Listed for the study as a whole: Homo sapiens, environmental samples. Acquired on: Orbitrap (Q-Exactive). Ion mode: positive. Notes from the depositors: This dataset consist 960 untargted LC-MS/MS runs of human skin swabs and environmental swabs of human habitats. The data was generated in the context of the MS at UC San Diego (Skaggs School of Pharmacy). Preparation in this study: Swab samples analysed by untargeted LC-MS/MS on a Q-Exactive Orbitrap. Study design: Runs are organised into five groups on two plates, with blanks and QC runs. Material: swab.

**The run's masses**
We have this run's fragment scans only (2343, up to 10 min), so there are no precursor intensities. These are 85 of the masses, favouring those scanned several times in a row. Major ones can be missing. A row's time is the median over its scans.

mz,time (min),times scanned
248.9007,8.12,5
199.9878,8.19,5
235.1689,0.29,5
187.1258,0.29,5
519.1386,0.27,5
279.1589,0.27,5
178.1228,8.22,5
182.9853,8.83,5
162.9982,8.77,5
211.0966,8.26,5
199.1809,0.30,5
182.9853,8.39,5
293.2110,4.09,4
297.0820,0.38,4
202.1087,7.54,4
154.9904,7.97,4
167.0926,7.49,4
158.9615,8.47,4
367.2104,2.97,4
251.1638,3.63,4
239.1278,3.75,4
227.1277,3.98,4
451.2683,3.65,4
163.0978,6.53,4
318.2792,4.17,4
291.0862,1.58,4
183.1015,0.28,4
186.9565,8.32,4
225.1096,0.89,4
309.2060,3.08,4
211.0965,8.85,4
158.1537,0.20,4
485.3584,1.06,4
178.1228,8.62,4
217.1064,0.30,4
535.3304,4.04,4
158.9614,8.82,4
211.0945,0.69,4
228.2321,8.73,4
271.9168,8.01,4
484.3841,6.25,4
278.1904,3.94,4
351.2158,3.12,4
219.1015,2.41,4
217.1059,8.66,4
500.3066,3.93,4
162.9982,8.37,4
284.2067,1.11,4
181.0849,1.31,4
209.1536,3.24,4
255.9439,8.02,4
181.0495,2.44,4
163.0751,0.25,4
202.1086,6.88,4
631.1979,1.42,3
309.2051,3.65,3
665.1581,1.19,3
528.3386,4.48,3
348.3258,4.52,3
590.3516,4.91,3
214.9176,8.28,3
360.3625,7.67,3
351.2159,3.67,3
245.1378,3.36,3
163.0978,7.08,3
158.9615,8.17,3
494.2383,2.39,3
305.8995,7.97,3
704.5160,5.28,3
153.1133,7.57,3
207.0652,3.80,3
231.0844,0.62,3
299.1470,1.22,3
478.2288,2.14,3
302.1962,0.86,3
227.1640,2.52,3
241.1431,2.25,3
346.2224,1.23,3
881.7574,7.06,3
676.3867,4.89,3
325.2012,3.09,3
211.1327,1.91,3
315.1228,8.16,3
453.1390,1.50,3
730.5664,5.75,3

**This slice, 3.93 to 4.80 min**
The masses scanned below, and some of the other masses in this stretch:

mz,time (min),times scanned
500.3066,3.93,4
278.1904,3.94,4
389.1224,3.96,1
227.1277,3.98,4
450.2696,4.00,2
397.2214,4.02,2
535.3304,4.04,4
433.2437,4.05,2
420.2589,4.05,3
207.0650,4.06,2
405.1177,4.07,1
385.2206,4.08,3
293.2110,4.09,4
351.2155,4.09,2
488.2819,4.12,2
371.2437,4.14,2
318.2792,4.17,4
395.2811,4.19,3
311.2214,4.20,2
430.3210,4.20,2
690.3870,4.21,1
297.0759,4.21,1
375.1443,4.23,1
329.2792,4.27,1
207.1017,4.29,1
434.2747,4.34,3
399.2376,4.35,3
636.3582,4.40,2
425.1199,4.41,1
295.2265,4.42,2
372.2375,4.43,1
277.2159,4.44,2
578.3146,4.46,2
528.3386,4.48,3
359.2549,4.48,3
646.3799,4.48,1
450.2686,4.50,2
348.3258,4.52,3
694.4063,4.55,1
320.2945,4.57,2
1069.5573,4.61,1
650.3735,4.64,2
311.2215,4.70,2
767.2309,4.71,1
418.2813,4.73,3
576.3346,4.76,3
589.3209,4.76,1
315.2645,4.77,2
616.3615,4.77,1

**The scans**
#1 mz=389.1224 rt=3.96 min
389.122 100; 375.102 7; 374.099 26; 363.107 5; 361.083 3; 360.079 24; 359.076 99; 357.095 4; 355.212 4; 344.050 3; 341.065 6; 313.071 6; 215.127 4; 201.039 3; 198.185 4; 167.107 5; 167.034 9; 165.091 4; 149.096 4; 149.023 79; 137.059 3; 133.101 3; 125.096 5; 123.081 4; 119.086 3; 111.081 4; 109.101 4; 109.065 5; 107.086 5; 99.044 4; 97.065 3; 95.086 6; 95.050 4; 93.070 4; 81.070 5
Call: Tentatively 5-Demethylnobiletin, COc1ccc(-c2cc(=O)c3c(O)c(OC)c(OC)c(OC)c3o2)cc1OC or a related isomer (C20H20O8, [M+H]+). Estimated probability 0.68.
Annotated peaks: 81.070 C6H9+; 93.070 C7H9+; 95.086 C7H11+; 99.044 C5H7O2+; 107.086 C8H11+; 109.065 C7H9O+; 109.101 C8H13+; 123.081 C8H11O+; 125.096 C8H13O+; 149.023 C8H5O3+; 149.096 C10H13O+; 165.091 C10H13O2+; 167.034 C8H7O4+; 167.107 C10H15O2+; 313.071 C17H13O6+; 359.076 C18H15O8+; 363.107 C18H19O8+; 374.099 C19H18O8+•; 389.122 C20H21O8+ precursor

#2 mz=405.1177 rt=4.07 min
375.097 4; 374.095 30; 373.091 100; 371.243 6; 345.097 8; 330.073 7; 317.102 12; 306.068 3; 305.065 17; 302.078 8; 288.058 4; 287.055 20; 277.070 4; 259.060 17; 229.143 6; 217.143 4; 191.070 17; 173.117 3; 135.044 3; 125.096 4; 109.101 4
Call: C20H21O9+; most likely C20H20O9 as [M+H]+. No structure assigned. Estimated probability 0.92.
Annotated peaks: 109.101 C8H13+; 191.070 C11H11O3+; 259.060 C14H11O5+; 287.055 C15H11O6+; 305.065 C15H13O7+; 317.102 C17H17O6+; 345.097 C18H17O7+; 373.091 C19H17O8+

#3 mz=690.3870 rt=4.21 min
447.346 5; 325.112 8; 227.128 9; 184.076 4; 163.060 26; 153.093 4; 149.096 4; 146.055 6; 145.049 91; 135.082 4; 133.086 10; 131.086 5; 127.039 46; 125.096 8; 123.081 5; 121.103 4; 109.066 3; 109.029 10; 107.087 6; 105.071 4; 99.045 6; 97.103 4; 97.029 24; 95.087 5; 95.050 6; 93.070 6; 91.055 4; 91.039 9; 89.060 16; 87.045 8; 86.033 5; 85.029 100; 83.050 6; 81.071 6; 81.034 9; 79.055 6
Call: Tentatively CCCCCCCCCCCCOC1OC(CO)C(OC2OC(CO)C(OC3OC(CO)C(O)C(O)C3O)C(O)C2O)C(O)C1O or a related isomer (C30H56O16, [M+NH4]+). Estimated probability 0.52.
Annotated peaks: 79.055 C6H7+; 81.034 C5H5O+; 83.050 C5H7O+; 85.029 C4H5O2+; 87.045 C4H7O2+; 89.060 C4H9O2+; 91.039 C3H7O3+; 91.055 C7H7+; 93.070 C7H9+; 95.050 C6H7O+; 97.029 C5H5O2+; 99.045 C5H7O2+; 109.029 C6H5O2+; 123.081 C8H11O+; 125.096 C8H13O+; 127.039 C6H7O3+; 131.086 C10H11+; 133.086 C6H13O3+; 145.049 C6H9O4+; 149.096 C10H13O+; 163.060 C6H11O5+; 184.076 C12H10NO+; 227.128 C12H19O4+; 325.112 C12H21O10+; 447.346 C28H47O4+
Ranked candidates for C30H56O16 [M+NH4]+: 20% CCCCCCCCCCCCOC1OC(CO)C(OC2OC(CO)C(OC3OC(CO)C(O)C(O)C3O)C(O)C2O)C(O)C1O; 6% CCCCCCCCCCCCOC1OC(CO)C(O)C(OC2OC(CO)C(O)C(OC3OC(CO)C(O)C(O)C3O)C2O)C1O; 74% not listed

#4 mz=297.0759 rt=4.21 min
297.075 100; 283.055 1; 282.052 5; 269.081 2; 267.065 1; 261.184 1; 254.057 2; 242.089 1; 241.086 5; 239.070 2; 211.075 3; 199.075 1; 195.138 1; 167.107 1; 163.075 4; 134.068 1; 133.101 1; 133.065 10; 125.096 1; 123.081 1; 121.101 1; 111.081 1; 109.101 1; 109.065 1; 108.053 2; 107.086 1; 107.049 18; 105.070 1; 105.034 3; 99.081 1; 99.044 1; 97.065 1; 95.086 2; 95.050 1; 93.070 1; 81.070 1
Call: Tentative composition C17H13O5+. Estimated probability 0.84.
Annotated peaks: 95.050 C6H7O+; 99.044 C5H7O2+; 105.034 C7H5O+; 107.049 C7H7O+; 133.065 C9H9O+; 211.075 C14H11O2+; 239.070 C15H11O3+; 241.086 C15H13O3+; 267.065 C16H11O4+; 269.081 C16H13O4+; 282.052 C16H10O5+•; 297.075 C17H13O5+ precursor

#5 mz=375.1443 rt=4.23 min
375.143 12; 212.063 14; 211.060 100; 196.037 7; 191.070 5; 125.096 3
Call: C20H23O7+; most likely C20H22O7 as [M+H]+. No structure assigned. Estimated probability 0.97.
Annotated peaks: 191.070 C11H11O3+; 211.060 C10H11O5+; 375.143 C20H23O7+ precursor

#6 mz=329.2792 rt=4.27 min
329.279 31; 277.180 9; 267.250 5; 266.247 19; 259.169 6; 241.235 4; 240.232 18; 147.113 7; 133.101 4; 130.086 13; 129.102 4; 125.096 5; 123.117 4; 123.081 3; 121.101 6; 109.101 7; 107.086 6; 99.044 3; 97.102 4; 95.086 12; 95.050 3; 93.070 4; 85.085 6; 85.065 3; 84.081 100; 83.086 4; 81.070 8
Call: C18H37N2O3+; most likely C18H36N2O3 as [M+H]+. No structure assigned. Estimated probability 0.89. Class: Carboxylic acids and derivatives.
Annotated peaks: 81.070 C6H9+; 84.081 C5H10N+; 93.070 C7H9+; 95.086 C7H11+; 107.086 C8H11+; 109.101 C8H13+; 121.101 C9H13+; 123.117 C9H15+; 125.096 C8H13O+; 130.086 C6H12NO2+; 147.113 C6H15N2O2+; 240.232 C15H30NO+; 266.247 C17H32NO+; 329.279 C18H37N2O3+ precursor
Ranked candidates for C18H36N2O3 [M+H]+: 26% Lauroyl Lysine, CCCCCCCCCCCC(=O)NCCCCC(N)C(=O)O; 8% Lys-C12:0, CCCCCCCCCCCC(=O)NC(CCCCN)C(=O)O; 66% not listed

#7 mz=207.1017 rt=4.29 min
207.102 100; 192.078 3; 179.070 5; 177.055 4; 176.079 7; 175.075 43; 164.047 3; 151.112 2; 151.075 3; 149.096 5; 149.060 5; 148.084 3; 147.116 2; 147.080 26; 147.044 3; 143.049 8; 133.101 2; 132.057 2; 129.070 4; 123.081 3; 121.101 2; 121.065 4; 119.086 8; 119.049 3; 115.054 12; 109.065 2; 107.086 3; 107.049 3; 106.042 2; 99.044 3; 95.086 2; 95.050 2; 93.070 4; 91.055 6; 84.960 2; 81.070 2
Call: The ion is C12H15O3+. Estimated probability 0.99.
Annotated peaks: 81.070 C6H9+; 91.055 C7H7+; 93.070 C7H9+; 95.050 C6H7O+; 95.086 C7H11+; 99.044 C5H7O2+; 107.049 C7H7O+; 107.086 C8H11+; 109.065 C7H9O+; 115.054 C9H7+; 119.049 C8H7O+; 119.086 C9H11+; 121.065 C8H9O+; 121.101 C9H13+; 123.081 C8H11O+; 129.070 C10H9+; 133.101 C10H13+; 143.049 C10H7O+; 147.044 C9H7O2+; 147.080 C10H11O+; 149.060 C9H9O2+; 149.096 C10H13O+; 151.075 C9H11O2+; 151.112 C10H15O+; 175.075 C11H11O2+; 177.055 C10H9O3+; 179.070 C10H11O3+; 207.102 C12H15O3+ precursor

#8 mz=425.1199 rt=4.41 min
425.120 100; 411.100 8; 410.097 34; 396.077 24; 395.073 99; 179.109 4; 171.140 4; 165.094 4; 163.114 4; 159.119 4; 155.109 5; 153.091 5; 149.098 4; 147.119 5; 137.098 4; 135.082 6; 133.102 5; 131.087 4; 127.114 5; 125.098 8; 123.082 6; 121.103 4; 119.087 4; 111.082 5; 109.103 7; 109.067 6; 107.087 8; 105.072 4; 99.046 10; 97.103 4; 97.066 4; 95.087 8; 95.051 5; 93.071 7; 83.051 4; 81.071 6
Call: C21H22NaO8+; most likely C21H22O8 as [M+Na]+. No structure assigned. A better scan would help confirm this. Estimated probability 0.80.
Annotated peaks: 133.102 C10H13+; 153.091 C9H13O2+; 395.073 C19H16NaO8+; 410.097 C20H19NaO8+•; 425.120 C21H22NaO8+ precursor

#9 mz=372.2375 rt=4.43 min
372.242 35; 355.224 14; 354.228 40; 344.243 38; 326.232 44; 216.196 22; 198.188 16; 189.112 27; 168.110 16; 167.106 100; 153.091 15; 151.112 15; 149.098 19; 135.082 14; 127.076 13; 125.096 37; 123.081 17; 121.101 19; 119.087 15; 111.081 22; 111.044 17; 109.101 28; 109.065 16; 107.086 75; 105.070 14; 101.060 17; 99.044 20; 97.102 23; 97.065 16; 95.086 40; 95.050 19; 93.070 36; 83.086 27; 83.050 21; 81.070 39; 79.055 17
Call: The ion is C19H34NO6+. Estimated probability 0.99.
Annotated peaks: 79.055 C6H7+; 81.070 C6H9+; 83.050 C5H7O+; 83.086 C6H11+; 93.070 C7H9+; 95.050 C6H7O+; 95.086 C7H11+; 97.065 C6H9O+; 97.102 C7H13+; 99.044 C5H7O2+; 101.060 C5H9O2+; 105.070 C8H9+; 107.086 C8H11+; 109.065 C7H9O+; 109.101 C8H13+; 111.044 C6H7O2+; 111.081 C7H11O+; 121.101 C9H13+; 123.081 C8H11O+; 125.096 C8H13O+; 127.076 C7H11O2+; 151.112 C10H15O+; 153.091 C9H13O2+; 167.106 C10H15O2+; 189.112 C9H17O4+; 216.196 C12H26NO2+; 326.232 C18H32NO4+; 344.243 C18H34NO5+; 354.228 C19H32NO5+; 372.242 C19H34NO6+ precursor

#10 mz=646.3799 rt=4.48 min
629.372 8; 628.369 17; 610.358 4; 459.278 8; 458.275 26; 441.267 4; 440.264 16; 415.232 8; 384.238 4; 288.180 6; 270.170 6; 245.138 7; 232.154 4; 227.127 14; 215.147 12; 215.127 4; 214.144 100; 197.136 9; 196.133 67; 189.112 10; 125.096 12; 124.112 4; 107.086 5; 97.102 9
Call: C32H56NO12+; most likely C32H55NO12 as [M+H]+. No structure assigned. Estimated probability 0.98. Class: Glycerolipids.
Annotated peaks: 97.102 C7H13+; 107.086 C8H11+; 124.112 C8H14N+; 125.096 C8H13O+; 189.112 C9H17O4+; 196.133 C11H18NO2+; 214.144 C11H20NO3+; 215.127 C11H19O4+; 227.127 C12H19O4+; 245.138 C12H21O5+; 270.170 C14H24NO4+; 288.180 C14H26NO5+; 415.232 C21H35O8+; 440.264 C23H38NO7+; 458.275 C23H40NO8+; 610.358 C32H52NO10+; 628.369 C32H54NO11+

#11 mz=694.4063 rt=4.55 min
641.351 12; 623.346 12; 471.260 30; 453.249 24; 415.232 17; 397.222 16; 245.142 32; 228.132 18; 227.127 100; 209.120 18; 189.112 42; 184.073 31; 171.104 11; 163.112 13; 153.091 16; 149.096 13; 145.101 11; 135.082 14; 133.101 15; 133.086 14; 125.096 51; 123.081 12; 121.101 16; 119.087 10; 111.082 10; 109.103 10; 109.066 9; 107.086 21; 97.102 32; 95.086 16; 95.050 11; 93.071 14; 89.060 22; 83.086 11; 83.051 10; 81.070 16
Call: Small ions: 163.112 C11H15O+, 149.096 C10H13O+, 145.101 C11H13+, 133.101 C10H13+, 133.086 C6H13O3+, 125.096 C8H13O+, 123.081 C8H11O+, 121.101 C9H13+, 107.086 C8H11+, 97.102 C7H13+, 95.086 C7H11+, 95.050 C6H7O+, 89.060 C4H9O2+, 83.086 C6H11+, 81.070 C6H9+. Formula: undetermined. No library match.

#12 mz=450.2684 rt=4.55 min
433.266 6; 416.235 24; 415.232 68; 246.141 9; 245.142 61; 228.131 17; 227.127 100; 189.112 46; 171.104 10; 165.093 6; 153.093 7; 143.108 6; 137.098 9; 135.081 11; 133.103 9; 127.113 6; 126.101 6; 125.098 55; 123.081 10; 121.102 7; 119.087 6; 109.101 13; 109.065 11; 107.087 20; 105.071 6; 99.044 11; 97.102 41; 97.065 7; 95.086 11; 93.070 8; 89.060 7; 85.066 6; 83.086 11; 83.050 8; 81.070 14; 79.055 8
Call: The ion is C21H40NO9+. Estimated probability 1.00. Class: Glycerolipids.
Annotated peaks: 79.055 C6H7+; 81.070 C6H9+; 83.050 C5H7O+; 83.086 C6H11+; 89.060 C4H9O2+; 93.070 C7H9+; 95.086 C7H11+; 97.065 C6H9O+; 97.102 C7H13+; 99.044 C5H7O2+; 109.065 C7H9O+; 109.101 C8H13+; 121.102 C9H13+; 123.081 C8H11O+; 135.081 C9H11O+; 171.104 C12H13N+•; 189.112 C9H17O4+; 227.127 C12H19O4+; 245.142 C15H19NO2+•

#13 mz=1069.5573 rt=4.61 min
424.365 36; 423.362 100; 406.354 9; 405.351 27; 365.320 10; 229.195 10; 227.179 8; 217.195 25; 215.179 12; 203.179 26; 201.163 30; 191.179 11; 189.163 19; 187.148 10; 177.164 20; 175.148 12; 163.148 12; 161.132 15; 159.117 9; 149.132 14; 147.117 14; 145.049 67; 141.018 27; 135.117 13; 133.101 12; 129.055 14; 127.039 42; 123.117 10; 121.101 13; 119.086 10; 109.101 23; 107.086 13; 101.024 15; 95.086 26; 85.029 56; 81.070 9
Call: Likely Soyasaponin bg, CC1=C(O)C(=O)CC(OC2CC(C)(C)CC3C4=CCC5C6(C)CCC(OC7OC(C(=O)O)C(O)C(O)C7OC7OC(CO)C(O)C(O)C7OC7OC(C)C(O)C(O)C7O)C(C)(CO)C6CCC5(C)C4(C)CCC23C)O1 or a close isomer (C54H84O21, [M+H]+). Estimated probability 0.88.
Annotated peaks: 81.070 C6H9+; 85.029 C4H5O2+; 95.086 C7H11+; 101.024 C4H5O3+; 107.086 C8H11+; 109.101 C8H13+; 119.086 C9H11+; 121.101 C9H13+; 123.117 C9H15+; 127.039 C6H7O3+; 129.055 C6H9O3+; 133.101 C10H13+; 135.117 C10H15+; 141.018 C6H5O4+; 145.049 C6H9O4+; 147.117 C11H15+; 149.132 C11H17+; 159.117 C12H15+; 161.132 C12H17+; 163.148 C12H19+; 175.148 C13H19+; 177.164 C13H21+; 187.148 C14H19+; 189.163 C14H21+; 191.179 C14H23+; 201.163 C15H21+; 203.179 C15H23+; 215.179 C16H23+; 217.195 C16H25+; 227.179 C17H23+; 229.195 C17H25+; 365.320 C27H41+; 405.351 C30H45+; 423.362 C30H47O+
Ranked candidates: 21% Soyasaponin bg, CC1=C(O)C(=O)CC(OC2CC(C)(C)CC3C4=CCC5C6(C)CCC(OC7OC(C(=O)O)C(O)C(O)C7OC7OC(CO)C(O)C(O)C7OC7OC(C)C(O)C(O)C7O)C(C)(CO)C6CCC5(C)C4(C)CCC23C)O1 as [M+H]+; 3% Primulic acid, CC1OC(OC2C(OC3CCC4(C)C(CCC5(C)C4CC=C4C6CC(C)(C)CCC6(CO)C(O)CC45C)C3(C)C)OC(C(=O)O)C(OC3OC(COC4OC(CO)C(O)C(O)C4O)C(O)C(O)C3O)C2O)C(O)C(O)C1O as [M+H-2H2O]+; 76% not listed

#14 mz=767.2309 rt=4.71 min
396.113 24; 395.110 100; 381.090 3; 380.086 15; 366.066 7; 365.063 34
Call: The ion is C40H40NaO14+. Estimated probability 1.00. Class: Flavonoids.
Annotated peaks: 365.063 C18H14NaO7+; 380.086 C19H17NaO7+•; 395.110 C20H20NaO7+

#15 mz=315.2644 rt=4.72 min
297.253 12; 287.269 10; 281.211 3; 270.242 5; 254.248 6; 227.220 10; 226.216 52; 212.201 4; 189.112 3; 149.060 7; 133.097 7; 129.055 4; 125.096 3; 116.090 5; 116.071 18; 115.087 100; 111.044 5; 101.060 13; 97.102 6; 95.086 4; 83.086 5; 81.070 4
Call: C17H35N2O3+; most likely C17H34N2O3 as [M+H]+. No structure assigned. Estimated probability 0.88.
Annotated peaks: 81.070 C6H9+; 83.086 C6H11+; 95.086 C7H11+; 97.102 C7H13+; 101.060 C5H9O2+; 111.044 C6H7O2+; 115.087 C5H11N2O+; 116.071 C5H10NO2+; 129.055 C6H9O3+; 133.097 C5H13N2O2+; 149.060 C9H9O2+; 226.216 C14H28NO+; 254.248 C16H32NO+; 270.242 C16H32NO2+; 287.269 C16H35N2O2+; 297.253 C17H33N2O2+

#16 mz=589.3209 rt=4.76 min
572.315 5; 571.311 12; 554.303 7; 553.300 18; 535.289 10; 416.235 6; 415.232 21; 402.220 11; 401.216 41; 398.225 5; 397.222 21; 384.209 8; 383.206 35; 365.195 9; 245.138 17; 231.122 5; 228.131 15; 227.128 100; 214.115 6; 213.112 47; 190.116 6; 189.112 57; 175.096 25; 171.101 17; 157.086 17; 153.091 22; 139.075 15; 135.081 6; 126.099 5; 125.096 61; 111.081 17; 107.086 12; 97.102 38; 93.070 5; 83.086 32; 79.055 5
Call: The ion is C29H49O12+. Estimated probability 1.00. Class: Glycerolipids.
Annotated peaks: 79.055 C6H7+; 83.086 C6H11+; 93.070 C7H9+; 97.102 C7H13+; 107.086 C8H11+; 111.081 C7H11O+; 125.096 C8H13O+; 135.081 C9H11O+; 139.075 C8H11O2+; 153.091 C9H13O2+; 157.086 C8H13O3+; 171.101 C9H15O3+; 175.096 C8H15O4+; 189.112 C9H17O4+; 213.112 C11H17O4+; 227.128 C12H19O4+; 231.122 C11H19O5+; 245.138 C12H21O5+; 365.195 C20H29O6+; 383.206 C20H31O7+; 397.222 C21H33O7+; 401.216 C20H33O8+; 415.232 C21H35O8+; 535.289 C29H43O9+; 553.300 C29H45O10+; 571.311 C29H47O11+

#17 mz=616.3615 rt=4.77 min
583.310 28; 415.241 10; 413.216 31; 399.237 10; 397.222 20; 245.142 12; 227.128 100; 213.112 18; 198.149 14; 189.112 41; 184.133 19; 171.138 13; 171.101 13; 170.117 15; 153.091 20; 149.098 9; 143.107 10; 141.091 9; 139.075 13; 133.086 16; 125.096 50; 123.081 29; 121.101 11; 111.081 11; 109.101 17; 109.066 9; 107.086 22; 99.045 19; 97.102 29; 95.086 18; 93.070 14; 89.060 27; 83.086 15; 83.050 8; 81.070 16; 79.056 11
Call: Candidate ion formulas, none certain: C31H55NO9P+, score 0.52. If right, neutral C31H54NO9P, [M+H]+. Under C31H55NO9P+: assigned ions: 227.128 C12H19O4+, 213.112 C11H17O4+, 198.149 C11H20NO2+, 189.112 C9H17O4+, 184.133 C10H18NO2+, 171.138 C10H19O2+, 171.101 C9H15O3+, 170.117 C9H16NO2+, 153.091 C9H13O2+, 143.107 C8H15O2+, 141.091 C8H13O2+, 139.075 C8H11O2+, 125.096 C8H13O+, 123.081 C8H11O+, 121.101 C9H13+, 111.081 C7H11O+, 109.101 C8H13+, 107.086 C8H11+, 99.045 C5H7O2+, 97.102 C7H13+, 95.086 C7H11+, 93.070 C7H9+, 83.086 C6H11+, 83.050 C5H7O+, 81.070 C6H9+. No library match.

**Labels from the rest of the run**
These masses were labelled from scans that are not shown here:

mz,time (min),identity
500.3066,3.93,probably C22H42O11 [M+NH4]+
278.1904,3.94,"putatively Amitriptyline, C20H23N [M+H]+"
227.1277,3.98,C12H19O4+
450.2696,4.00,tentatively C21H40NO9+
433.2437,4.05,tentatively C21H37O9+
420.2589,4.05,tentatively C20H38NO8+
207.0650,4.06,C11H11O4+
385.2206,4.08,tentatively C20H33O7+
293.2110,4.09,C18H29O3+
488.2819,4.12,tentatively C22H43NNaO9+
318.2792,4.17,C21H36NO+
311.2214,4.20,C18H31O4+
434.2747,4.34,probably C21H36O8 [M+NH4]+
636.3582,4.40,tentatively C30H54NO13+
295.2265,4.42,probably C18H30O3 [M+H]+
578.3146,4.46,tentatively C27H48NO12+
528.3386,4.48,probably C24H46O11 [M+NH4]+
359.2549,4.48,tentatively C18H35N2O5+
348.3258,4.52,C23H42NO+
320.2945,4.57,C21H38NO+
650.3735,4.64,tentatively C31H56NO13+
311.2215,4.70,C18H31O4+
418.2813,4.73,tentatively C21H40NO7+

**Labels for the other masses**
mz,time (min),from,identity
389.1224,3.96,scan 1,"tentatively 5-Demethylnobiletin or an isomer, C20H20O8 [M+H]+"
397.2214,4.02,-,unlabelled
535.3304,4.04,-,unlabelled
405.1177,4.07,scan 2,probably C20H20O9 [M+H]+
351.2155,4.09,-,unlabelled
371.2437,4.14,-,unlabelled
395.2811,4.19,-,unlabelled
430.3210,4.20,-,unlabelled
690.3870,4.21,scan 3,"tentatively CCCCCCCCCCCCOC1OC(CO)C(OC2OC(CO)C(OC3OC(CO)C(O)C(O)C3O)C(O)C2O)C(O)C1O or an isomer, C30H56O16 [M+NH4]+, usually a lab contaminant"
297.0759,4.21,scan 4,tentatively C17H13O5+
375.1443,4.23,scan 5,probably C20H22O7 [M+H]+
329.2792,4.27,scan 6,probably C18H36N2O3 [M+H]+
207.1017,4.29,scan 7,C12H15O3+
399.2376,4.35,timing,probably [M+H-H2O]+ of the molecule that gives 434.2747 (C21H36O8)
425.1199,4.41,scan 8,probably C21H22O8 [M+Na]+
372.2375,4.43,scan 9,C19H34NO6+
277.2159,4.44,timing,probably [M+H-H2O]+ of the molecule that gives 295.2265 (C18H30O3)
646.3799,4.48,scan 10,probably C32H55NO12 [M+H]+
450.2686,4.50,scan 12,C21H40NO9+
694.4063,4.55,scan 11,unlabelled
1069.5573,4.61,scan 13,"likely Soyasaponin bg or an isomer, C54H84O21 [M+H]+"
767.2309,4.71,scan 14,C40H40NaO14+
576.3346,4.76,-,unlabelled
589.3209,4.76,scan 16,C29H49O12+
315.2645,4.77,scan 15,probably C17H34N2O3 [M+H]+
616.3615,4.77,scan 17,unlabelled

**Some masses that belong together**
- At 4.34 min, 2 masses probably come from one molecule, C21H36O8: 434.2747 [M+NH4]+ and 399.2376 [M+H-H2O]+.
- At 4.42 min, 2 masses probably come from one molecule, C18H30O3: 295.2265 [M+H]+ and 277.2159 [M+H-H2O]+.